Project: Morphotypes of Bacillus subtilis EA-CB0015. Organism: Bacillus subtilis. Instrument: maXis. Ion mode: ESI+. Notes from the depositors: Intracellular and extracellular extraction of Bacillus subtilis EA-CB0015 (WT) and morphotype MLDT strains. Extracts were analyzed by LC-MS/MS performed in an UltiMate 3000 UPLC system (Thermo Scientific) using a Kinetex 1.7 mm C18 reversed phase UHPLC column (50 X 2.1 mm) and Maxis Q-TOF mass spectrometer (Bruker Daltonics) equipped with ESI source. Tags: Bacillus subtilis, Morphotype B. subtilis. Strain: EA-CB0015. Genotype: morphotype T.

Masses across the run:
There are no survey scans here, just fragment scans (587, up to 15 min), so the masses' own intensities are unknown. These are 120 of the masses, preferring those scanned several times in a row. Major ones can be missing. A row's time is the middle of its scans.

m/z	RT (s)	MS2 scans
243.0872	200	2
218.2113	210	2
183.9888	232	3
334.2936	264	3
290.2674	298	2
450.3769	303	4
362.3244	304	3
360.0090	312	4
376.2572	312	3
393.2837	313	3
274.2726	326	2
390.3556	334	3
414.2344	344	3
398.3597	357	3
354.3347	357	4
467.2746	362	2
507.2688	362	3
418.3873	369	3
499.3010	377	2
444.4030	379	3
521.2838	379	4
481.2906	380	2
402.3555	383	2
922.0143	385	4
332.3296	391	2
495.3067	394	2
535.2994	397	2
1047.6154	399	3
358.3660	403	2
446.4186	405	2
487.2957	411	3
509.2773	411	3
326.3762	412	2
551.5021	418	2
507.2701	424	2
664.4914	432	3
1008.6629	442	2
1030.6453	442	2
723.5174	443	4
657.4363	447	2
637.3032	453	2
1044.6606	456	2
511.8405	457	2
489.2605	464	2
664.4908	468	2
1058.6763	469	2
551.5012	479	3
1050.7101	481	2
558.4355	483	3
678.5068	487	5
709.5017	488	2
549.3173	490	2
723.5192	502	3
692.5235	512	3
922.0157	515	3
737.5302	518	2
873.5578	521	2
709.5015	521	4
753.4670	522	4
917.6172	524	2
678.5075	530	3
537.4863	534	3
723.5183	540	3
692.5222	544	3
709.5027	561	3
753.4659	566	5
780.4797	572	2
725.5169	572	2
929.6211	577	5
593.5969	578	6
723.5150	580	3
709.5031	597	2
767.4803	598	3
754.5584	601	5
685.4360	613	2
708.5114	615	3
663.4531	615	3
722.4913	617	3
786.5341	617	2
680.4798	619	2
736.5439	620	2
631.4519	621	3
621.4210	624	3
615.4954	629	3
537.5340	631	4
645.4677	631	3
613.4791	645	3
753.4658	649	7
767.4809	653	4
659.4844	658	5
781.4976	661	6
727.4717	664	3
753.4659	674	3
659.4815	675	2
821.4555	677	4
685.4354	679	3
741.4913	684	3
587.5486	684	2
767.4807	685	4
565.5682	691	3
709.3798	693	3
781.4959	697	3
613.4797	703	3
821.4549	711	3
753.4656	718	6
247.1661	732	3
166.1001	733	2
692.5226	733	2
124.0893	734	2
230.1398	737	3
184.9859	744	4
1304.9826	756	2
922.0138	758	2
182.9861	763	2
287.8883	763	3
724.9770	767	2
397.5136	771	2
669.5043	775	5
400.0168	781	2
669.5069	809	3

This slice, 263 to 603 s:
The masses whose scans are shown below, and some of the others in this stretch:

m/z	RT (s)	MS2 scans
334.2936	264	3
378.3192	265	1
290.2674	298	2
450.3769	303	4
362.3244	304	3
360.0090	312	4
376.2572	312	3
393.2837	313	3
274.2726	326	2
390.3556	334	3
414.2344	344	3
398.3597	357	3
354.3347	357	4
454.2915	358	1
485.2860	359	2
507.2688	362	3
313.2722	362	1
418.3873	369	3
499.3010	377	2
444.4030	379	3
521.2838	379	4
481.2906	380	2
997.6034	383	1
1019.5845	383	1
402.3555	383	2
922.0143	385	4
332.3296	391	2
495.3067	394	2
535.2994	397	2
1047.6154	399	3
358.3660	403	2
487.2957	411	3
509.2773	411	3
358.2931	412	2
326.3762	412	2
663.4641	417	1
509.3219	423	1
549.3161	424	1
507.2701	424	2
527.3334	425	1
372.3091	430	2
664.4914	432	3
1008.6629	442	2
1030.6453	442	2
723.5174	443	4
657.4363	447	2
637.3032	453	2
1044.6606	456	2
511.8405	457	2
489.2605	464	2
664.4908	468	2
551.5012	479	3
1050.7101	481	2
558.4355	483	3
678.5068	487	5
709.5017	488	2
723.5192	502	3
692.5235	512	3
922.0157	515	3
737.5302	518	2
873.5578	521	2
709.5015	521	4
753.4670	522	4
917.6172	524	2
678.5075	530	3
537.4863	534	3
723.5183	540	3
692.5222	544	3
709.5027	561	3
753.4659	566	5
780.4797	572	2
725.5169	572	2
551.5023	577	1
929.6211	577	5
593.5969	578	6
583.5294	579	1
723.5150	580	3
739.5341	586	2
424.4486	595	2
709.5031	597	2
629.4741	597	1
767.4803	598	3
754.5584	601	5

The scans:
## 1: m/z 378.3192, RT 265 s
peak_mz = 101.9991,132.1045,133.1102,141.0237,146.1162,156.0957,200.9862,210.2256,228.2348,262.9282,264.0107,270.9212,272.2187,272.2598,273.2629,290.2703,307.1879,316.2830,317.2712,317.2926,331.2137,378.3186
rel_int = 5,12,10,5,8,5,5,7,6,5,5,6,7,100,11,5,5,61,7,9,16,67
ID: Ranked ion formulas (unconfirmed): C20H44NO5+ 0.32. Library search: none.

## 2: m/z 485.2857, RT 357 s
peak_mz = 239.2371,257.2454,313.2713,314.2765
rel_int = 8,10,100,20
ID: The ion is C22H46O9P+. A better scan would help confirm this.

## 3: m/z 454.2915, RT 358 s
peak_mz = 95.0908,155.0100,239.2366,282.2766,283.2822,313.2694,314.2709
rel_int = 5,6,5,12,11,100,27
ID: Best ion formula, uncertain: C21H45NO7P+. A better scan would help confirm this.

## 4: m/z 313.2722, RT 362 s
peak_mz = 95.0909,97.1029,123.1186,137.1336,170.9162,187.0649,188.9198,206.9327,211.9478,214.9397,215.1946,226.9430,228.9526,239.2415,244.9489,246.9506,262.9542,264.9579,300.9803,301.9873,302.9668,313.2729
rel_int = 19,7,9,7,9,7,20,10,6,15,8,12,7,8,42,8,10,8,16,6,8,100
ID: Best ion formula, uncertain: C19H37O3+. The call may need more than this one scan. Much of the strong signal is not assigned to this ion.

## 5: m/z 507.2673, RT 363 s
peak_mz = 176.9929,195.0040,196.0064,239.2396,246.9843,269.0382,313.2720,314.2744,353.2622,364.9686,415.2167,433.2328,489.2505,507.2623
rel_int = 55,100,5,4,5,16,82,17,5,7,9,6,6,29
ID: Likely the lipid LPG 16:0 (C22H45O9P, [M+Na]+). Confidence 0.90.

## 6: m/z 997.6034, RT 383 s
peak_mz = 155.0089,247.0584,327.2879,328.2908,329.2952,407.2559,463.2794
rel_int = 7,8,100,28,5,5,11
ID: A weak lead: LPG 17:0, C23H47O9P, [2M+H]+. Another ion of the same compound would help confirm this. Confidence 0.57.

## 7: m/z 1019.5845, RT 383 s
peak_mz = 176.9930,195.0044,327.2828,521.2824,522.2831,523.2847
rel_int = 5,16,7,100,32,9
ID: Comes out with scan 6, and the two masses fit one molecule, C23H47O9P, as [2M+H]+ there and [2M+Na]+ here. So this ion is probably C46H94NaO18P2+.

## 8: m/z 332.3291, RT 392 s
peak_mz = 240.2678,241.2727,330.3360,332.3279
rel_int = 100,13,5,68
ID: Ranked ion formulas (unconfirmed): C23H42N+ 0.47. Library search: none.

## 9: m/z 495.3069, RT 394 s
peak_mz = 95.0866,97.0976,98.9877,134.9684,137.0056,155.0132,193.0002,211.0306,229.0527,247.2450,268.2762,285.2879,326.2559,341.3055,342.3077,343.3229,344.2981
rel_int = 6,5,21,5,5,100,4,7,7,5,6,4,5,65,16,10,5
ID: Best ion formula, uncertain: C24H48O8P+. Confidence 0.89. Class: Glycerophospholipids.

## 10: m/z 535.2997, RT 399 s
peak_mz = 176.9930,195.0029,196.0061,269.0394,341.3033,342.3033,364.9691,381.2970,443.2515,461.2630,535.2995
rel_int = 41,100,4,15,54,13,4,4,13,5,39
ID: Likely the lipid LPG 18:0 (C24H49O9P, [M+Na]+). Confidence 0.88.

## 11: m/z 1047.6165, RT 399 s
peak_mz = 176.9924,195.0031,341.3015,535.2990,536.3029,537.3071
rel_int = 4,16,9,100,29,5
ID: Comes out with scan 10, and together they fit one molecule, C24H49O9P, as [M+Na]+ there and [2M+Na]+ here. So this ion is probably C48H98NaO18P2+.

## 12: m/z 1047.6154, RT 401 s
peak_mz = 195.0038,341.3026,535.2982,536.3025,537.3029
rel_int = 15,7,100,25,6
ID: Elutes with scan 10, and the two masses fit one molecule, C24H49O9P, as [M+Na]+ there and [2M+Na]+ here. So this ion is probably C48H98NaO18P2+.

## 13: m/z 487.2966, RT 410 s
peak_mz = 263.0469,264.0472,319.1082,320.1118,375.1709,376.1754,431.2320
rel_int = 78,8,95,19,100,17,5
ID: [M+H]+ of C29H43O4P; best candidate, uncertain: CC(C)(C)c1cc2c(c(C(C)(C)C)c1)OP(=O)(O)Oc1c(cc(C(C)(C)C)cc1C(C)(C)C)C2. Confidence 0.58.
Structure candidates for C29H43O4P [M+H]+, most likely first:
0.58 CC(C)(C)c1cc2c(c(C(C)(C)C)c1)OP(=O)(O)Oc1c(cc(C(C)(C)C)cc1C(C)(C)C)C2
0.42 not listed

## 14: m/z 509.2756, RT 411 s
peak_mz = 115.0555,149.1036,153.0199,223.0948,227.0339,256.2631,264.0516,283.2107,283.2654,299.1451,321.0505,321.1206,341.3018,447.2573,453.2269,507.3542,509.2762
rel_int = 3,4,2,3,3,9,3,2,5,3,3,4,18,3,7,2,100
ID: Elutes with scan 13, and together they fit one molecule, C29H43O4P, as [M+H]+ there and [M+Na]+ here. From this scan alone: Best ion formula, uncertain: C31H38N2NaO3+. Another ion of the same compound would help confirm this.

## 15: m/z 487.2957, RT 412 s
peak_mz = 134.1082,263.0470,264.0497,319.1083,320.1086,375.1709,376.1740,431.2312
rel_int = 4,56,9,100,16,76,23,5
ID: [M+H]+ of C29H43O4P; best candidate, uncertain: CC(C)(C)c1cc2c(c(C(C)(C)C)c1)OP(=O)(O)Oc1c(cc(C(C)(C)C)cc1C(C)(C)C)C2. Confidence 0.52. Class: Organic phosphoric acids and derivatives.
Structure candidates for C29H43O4P [M+H]+, most likely first:
0.52 CC(C)(C)c1cc2c(c(C(C)(C)C)c1)OP(=O)(O)Oc1c(cc(C(C)(C)C)cc1C(C)(C)C)C2
0.04 CC(C)(C)c1ccc2c(C(C)(C)C)c1Cc1c(C(C)(C)C)ccc(c1C(C)(C)C)OP(=O)(O)O2
0.04 COP1(=O)Oc2c(cc(C(C)(C)C)cc2C(C)(C)C)-c2cc(C(C)(C)C)cc(C(C)(C)C)c2O1
0.04 CC(C)(C)c1cc2c(c(C(C)(C)C)c1)Cc1c(cc(C(C)(C)C)cc1C(C)(C)C)OP(=O)(O)O2
0.36 not listed

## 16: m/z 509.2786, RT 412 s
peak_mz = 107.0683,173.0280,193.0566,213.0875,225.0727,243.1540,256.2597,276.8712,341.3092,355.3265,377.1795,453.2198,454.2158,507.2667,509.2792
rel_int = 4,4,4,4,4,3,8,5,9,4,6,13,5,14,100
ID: Comes out with scan 13, and the two masses fit one molecule, C29H43O4P, as [M+H]+ there and [M+Na]+ here. That would make the ion C29H43NaO4P+.

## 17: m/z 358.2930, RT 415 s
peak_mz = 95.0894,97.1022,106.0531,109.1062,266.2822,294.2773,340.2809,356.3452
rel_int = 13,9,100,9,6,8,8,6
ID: The ion is C20H40NO4+. Much of the strong signal is not assigned to this ion.

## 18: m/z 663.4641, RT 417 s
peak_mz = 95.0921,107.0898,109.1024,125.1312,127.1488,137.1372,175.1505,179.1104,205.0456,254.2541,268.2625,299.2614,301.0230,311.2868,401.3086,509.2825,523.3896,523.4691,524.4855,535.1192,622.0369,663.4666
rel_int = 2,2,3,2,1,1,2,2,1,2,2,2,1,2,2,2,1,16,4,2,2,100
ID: By mass alone: 127.1488 C9H19+, 109.1024 C8H13+. No formula scored well. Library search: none.

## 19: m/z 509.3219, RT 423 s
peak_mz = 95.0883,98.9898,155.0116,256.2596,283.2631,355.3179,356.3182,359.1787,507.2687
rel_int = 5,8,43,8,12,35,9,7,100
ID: Best ion formula, uncertain: C25H50O8P+.

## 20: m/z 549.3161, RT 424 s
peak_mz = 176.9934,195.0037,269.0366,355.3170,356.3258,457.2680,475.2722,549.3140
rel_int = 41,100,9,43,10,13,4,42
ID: Likely the lipid LPG 19:0 (C25H51O9P, [M+Na]+). Confidence 0.82.

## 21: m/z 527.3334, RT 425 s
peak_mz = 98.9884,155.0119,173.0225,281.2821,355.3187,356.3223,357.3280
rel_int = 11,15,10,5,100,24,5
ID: Appears at about the same time as scan 20, and the two masses fit one molecule, C25H51O9P, as [M+Na]+ there and [M+H]+ here. Likely the lipid LPG 19:0 (C25H51O9P, [M+H]+). Confidence 0.79.

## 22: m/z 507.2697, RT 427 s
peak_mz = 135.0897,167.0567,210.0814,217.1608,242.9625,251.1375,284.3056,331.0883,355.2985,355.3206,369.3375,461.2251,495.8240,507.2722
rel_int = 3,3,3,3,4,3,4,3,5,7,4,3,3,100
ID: Best ion formula, uncertain: C29H40NaO6+. Another ion of the same compound would help confirm this.

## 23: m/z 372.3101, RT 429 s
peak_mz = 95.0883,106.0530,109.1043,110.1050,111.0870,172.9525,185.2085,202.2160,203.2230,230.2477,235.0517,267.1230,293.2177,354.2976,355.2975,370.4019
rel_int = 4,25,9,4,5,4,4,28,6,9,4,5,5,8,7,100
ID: Best ion formula, uncertain: C21H42NO4+. Much of the strong signal is not assigned to this ion.

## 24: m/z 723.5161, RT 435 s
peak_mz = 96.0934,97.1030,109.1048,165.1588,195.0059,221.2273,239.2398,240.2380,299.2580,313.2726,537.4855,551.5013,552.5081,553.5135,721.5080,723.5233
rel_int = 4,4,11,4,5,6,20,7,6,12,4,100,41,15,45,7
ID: Best ion formula, uncertain: C38H76O10P+.

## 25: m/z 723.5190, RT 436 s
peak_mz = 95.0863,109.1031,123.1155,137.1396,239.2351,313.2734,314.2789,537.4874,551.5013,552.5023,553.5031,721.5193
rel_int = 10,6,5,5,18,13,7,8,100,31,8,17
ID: Best ion formula, uncertain: C38H76O10P+.

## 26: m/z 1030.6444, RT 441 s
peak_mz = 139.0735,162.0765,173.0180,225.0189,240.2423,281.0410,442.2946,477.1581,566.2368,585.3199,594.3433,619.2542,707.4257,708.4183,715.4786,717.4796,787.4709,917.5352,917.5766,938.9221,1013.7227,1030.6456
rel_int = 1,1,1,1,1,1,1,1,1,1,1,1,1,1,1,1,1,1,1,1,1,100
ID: Ion C51H89N7NaO13+, likely [M+Na]+ of C51H89N7O13; structure open. A better scan would help confirm this. Confidence 0.71.
Structure candidates for C51H89N7O13 [M+Na]+, most likely first:
0.12 Surfactin A, CC(C)CCCCCCCC1CC(=O)NC(CCC(=O)O)C(=O)NC(CC(C)C)C(=O)NC(CC(C)C)C(=O)NC(C(C)C)C(=O)NC(CC(=O)O)C(=O)NC(CC(C)C)C(=O)NC(CC(C)C)C(=O)O1
0.03 CCC(C)CCCCCCC1CC(=O)NC(CCC(=O)O)C(=O)NC(CC(C)C)C(=O)NC(CC(C)C)C(=O)NC(C(C)C)C(=O)NC(CC(=O)O)C(=O)NC(CC(C)C)C(=O)NC(CC(C)C)C(=O)O1
0.85 not listed

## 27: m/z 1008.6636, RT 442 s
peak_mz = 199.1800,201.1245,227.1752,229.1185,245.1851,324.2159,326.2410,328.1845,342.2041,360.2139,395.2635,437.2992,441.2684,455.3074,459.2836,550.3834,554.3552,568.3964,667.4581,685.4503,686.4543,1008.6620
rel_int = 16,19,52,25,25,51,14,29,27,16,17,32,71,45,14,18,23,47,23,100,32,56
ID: Elutes with scan 26, and together they fit one molecule, C51H89N7O13, as [M+Na]+ there and [M+H]+ here. [M+H]+ of C51H89N7O13: Surfactin A, CC(C)CCCCCCCC1CC(=O)NC(CCC(=O)O)C(=O)NC(CC(C)C)C(=O)NC(CC(C)C)C(=O)NC(C(C)C)C(=O)NC(CC(=O)O)C(=O)NC(CC(C)C)C(=O)NC(CC(C)C)C(=O)O1, or an isomer much like it. Confidence 0.90. Class: Peptidomimetics.
Structure candidates for C51H89N7O13 [M+H]+, most likely first:
0.14 Surfactin A, CC(C)CCCCCCCC1CC(=O)NC(CCC(=O)O)C(=O)NC(CC(C)C)C(=O)NC(CC(C)C)C(=O)NC(C(C)C)C(=O)NC(CC(=O)O)C(=O)NC(CC(C)C)C(=O)NC(CC(C)C)C(=O)O1
0.07 CCC(C)CCCCCCC1CC(=O)NC(CCC(=O)O)C(=O)NC(CC(C)C)C(=O)NC(CC(C)C)C(=O)NC(C(C)C)C(=O)NC(CC(=O)O)C(=O)NC(CC(C)C)C(=O)NC(CC(C)C)C(=O)O1
0.05 CCC(C)C1NC(=O)C(CC(C)C)NC(=O)C(CC(=O)O)NC(=O)C(C(C)C)NC(=O)C(CC(C)C)NC(=O)C(CC(C)C)NC(=O)C(CCC(=O)O)NC(=O)CC(CCCCCCCC(C)C)OC1=O
0.74 not listed

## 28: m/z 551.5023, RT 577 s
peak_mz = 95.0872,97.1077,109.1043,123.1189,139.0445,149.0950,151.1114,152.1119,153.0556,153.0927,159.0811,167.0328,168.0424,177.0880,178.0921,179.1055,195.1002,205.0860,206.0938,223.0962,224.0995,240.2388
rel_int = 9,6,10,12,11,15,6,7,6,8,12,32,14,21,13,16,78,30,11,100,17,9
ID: By mass alone: 95.0872 C7H11+. No formula scored well. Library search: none.

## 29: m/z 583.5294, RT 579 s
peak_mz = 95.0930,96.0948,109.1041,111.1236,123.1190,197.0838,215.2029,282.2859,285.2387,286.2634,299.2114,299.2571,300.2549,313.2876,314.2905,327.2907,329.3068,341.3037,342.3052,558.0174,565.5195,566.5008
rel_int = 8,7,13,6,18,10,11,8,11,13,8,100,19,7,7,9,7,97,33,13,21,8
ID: Neutral losses: H2O to 565.5195. Best ion formula, uncertain: C36H71O5+.

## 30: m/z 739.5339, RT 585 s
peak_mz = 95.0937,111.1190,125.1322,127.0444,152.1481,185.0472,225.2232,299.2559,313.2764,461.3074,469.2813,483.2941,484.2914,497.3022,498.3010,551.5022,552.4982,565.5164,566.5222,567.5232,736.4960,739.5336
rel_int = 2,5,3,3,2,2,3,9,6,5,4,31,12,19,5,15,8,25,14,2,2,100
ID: By mass alone: 125.1322 C9H17+. No formula scored well. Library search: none.

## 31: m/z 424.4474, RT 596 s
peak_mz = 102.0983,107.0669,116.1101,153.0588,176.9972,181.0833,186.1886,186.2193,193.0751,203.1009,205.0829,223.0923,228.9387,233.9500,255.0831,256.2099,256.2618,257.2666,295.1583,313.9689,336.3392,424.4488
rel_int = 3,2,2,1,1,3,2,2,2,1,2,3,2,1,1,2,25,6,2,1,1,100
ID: Best ion formula, uncertain: C28H58NO+. A better scan would help confirm this.

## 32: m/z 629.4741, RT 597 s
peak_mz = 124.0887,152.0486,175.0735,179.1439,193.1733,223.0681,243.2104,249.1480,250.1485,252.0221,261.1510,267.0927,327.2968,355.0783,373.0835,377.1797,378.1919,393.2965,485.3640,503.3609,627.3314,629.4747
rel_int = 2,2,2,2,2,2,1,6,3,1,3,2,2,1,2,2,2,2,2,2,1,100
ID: No formula scored well. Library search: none.

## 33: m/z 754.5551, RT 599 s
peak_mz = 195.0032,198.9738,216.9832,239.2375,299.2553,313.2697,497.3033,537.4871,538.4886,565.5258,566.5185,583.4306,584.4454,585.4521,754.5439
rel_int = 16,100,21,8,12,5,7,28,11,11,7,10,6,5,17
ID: Best ion formula, uncertain: C39H81NO10P+. Another ion of the same compound would help confirm this.

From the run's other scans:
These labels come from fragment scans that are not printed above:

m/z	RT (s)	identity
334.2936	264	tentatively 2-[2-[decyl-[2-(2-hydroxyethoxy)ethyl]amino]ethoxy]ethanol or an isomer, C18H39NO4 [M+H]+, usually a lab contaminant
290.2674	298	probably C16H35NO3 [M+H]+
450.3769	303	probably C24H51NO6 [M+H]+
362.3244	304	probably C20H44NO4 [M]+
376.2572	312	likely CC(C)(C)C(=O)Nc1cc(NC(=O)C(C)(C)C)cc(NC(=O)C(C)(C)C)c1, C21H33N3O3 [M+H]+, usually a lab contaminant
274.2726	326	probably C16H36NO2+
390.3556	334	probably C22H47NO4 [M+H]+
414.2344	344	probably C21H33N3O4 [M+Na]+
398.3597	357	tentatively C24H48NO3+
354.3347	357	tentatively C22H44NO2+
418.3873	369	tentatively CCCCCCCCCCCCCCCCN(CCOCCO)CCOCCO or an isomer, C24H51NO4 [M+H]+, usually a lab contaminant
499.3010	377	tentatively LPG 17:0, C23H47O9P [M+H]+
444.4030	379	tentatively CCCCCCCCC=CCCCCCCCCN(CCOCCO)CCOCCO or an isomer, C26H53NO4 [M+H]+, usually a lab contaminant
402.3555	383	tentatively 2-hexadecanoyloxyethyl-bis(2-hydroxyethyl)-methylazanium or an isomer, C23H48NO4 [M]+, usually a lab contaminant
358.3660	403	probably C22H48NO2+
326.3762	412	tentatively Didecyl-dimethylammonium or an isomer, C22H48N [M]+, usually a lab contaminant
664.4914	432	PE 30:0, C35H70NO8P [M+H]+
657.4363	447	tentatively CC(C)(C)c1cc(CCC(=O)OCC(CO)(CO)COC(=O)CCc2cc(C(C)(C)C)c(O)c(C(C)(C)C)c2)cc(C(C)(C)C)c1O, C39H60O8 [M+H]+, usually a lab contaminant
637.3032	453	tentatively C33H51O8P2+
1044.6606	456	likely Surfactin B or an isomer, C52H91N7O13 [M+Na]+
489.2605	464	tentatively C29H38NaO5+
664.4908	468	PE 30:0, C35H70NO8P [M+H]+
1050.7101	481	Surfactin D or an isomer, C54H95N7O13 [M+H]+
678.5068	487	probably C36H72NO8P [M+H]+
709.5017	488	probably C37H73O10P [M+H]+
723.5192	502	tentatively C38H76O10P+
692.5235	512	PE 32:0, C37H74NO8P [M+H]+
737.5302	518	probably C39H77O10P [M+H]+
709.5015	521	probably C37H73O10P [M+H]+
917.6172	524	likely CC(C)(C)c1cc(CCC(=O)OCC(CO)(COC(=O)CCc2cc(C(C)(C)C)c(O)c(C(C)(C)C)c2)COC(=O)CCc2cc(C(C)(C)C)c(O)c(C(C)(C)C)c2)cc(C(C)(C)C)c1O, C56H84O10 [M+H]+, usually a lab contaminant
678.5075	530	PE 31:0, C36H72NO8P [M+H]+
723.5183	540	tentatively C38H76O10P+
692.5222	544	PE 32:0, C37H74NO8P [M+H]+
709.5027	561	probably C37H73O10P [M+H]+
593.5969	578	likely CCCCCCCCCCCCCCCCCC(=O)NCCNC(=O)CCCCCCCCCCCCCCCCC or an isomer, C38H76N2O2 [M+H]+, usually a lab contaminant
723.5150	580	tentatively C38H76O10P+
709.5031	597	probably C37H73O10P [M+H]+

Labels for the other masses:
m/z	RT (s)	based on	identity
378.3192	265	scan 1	unknown
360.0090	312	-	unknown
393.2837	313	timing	probably [M+NH4]+ of the molecule that gives 376.2572 (C21H33N3O3), usually a lab contaminant
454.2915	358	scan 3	tentatively C21H45NO7P+
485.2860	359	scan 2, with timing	probably [M+H]+ of the molecule that gives 507.2688 (likely LPG 16:0)
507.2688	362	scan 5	likely LPG 16:0, C22H45O9P [M+Na]+
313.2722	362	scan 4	tentatively C19H37O3+ (the spectrum may be mixed)
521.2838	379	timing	probably [M+Na]+ of the molecule that gives 499.3010 (tentatively LPG 17:0)
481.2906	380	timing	probably [M+H-H2O]+ of the molecule that gives 499.3010 (tentatively LPG 17:0)
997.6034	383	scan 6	tentatively LPG 17:0, C23H47O9P [2M+H]+
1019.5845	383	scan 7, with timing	probably [2M+Na]+ of the molecule that gives 997.6034 (tentatively LPG 17:0)
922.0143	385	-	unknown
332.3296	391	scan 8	unknown
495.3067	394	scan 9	tentatively C24H48O8P+
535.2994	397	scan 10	likely LPG 18:0, C24H49O9P [M+Na]+
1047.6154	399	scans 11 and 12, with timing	probably [2M+Na]+ of the molecule that gives 535.2994 (likely LPG 18:0)
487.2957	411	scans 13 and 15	tentatively CC(C)(C)c1cc2c(c(C(C)(C)C)c1)OP(=O)(O)Oc1c(cc(C(C)(C)C)cc1C(C)(C)C)C2, C29H43O4P [M+H]+, usually a lab contaminant
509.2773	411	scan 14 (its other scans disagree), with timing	tentatively C31H38N2NaO3+, though it may just be [M+Na]+ of the molecule that gives 487.2957 (C29H43O4P), usually a lab contaminant
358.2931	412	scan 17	probably C20H40NO4+ (the spectrum may be mixed)
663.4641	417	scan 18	unknown
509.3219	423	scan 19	tentatively C25H50O8P+
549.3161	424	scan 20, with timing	probably [M+Na]+ of the molecule that gives 527.3334 (likely LPG 19:0)
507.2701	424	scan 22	tentatively C29H40NaO6+
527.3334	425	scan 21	likely LPG 19:0, C25H51O9P [M+H]+
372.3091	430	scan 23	tentatively C21H42NO4+ (the spectrum may be mixed)
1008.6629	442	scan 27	Surfactin A or an isomer, C51H89N7O13 [M+H]+
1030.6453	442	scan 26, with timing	probably [M+Na]+ of the molecule that gives 1008.6629 (Surfactin A or an isomer)
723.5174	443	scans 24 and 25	tentatively C38H76O10P+
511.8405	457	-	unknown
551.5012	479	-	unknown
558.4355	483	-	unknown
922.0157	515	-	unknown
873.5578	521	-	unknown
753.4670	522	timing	probably [M+2Na-H]+ of the molecule that gives 709.5015 (C37H73O10P)
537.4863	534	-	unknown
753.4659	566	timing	probably [M+2Na-H]+ of the molecule that gives 709.5027 (C37H73O10P)
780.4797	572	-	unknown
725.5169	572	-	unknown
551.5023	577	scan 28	unknown
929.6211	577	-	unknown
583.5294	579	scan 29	tentatively C36H71O5+
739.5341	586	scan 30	unknown
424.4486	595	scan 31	tentatively C28H58NO+
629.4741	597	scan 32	unknown
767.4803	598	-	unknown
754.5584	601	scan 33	tentatively C39H81NO10P+

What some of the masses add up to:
- At 312 s, 2 masses probably come from one molecule, likely CC(C)(C)C(=O)Nc1cc(NC(=O)C(C)(C)C)cc(NC(=O)C(C)(C)C)c1 (C21H33N3O3), usually a lab contaminant: 376.2572 [M+H]+ and 393.2837 [M+NH4]+.
- At 362 s, 2 masses probably come from one molecule, likely LPG 16:0 (C22H45O9P): 507.2688 [M+Na]+ and 485.2860 [M+H]+.
- At 377 s, 3 masses probably come from one molecule, tentatively LPG 17:0 (C23H47O9P): 499.3010 [M+H]+, 521.2838 [M+Na]+ and 481.2906 [M+H-H2O]+.
- At 383 s, 2 masses probably come from one molecule, tentatively LPG 17:0 (C23H47O9P): 997.6034 [2M+H]+ and 1019.5845 [2M+Na]+.
- At 397 s, 2 masses probably come from one molecule, likely LPG 18:0 (C24H49O9P): 535.2994 [M+Na]+ and 1047.6154 [2M+Na]+.
- At 425 s, 2 masses probably come from one molecule, likely LPG 19:0 (C25H51O9P): 527.3334 [M+H]+ and 549.3161 [M+Na]+.
- At 442 s, 2 masses probably come from one molecule, Surfactin A or an isomer (C51H89N7O13): 1008.6629 [M+H]+ and 1030.6453 [M+Na]+.
- At 521 s, 2 masses probably come from one molecule, C37H73O10P: 709.5015 [M+H]+ and 753.4670 [M+2Na-H]+.
- At 561 s, 2 masses probably come from one molecule, C37H73O10P: 709.5027 [M+H]+ and 753.4659 [M+2Na-H]+.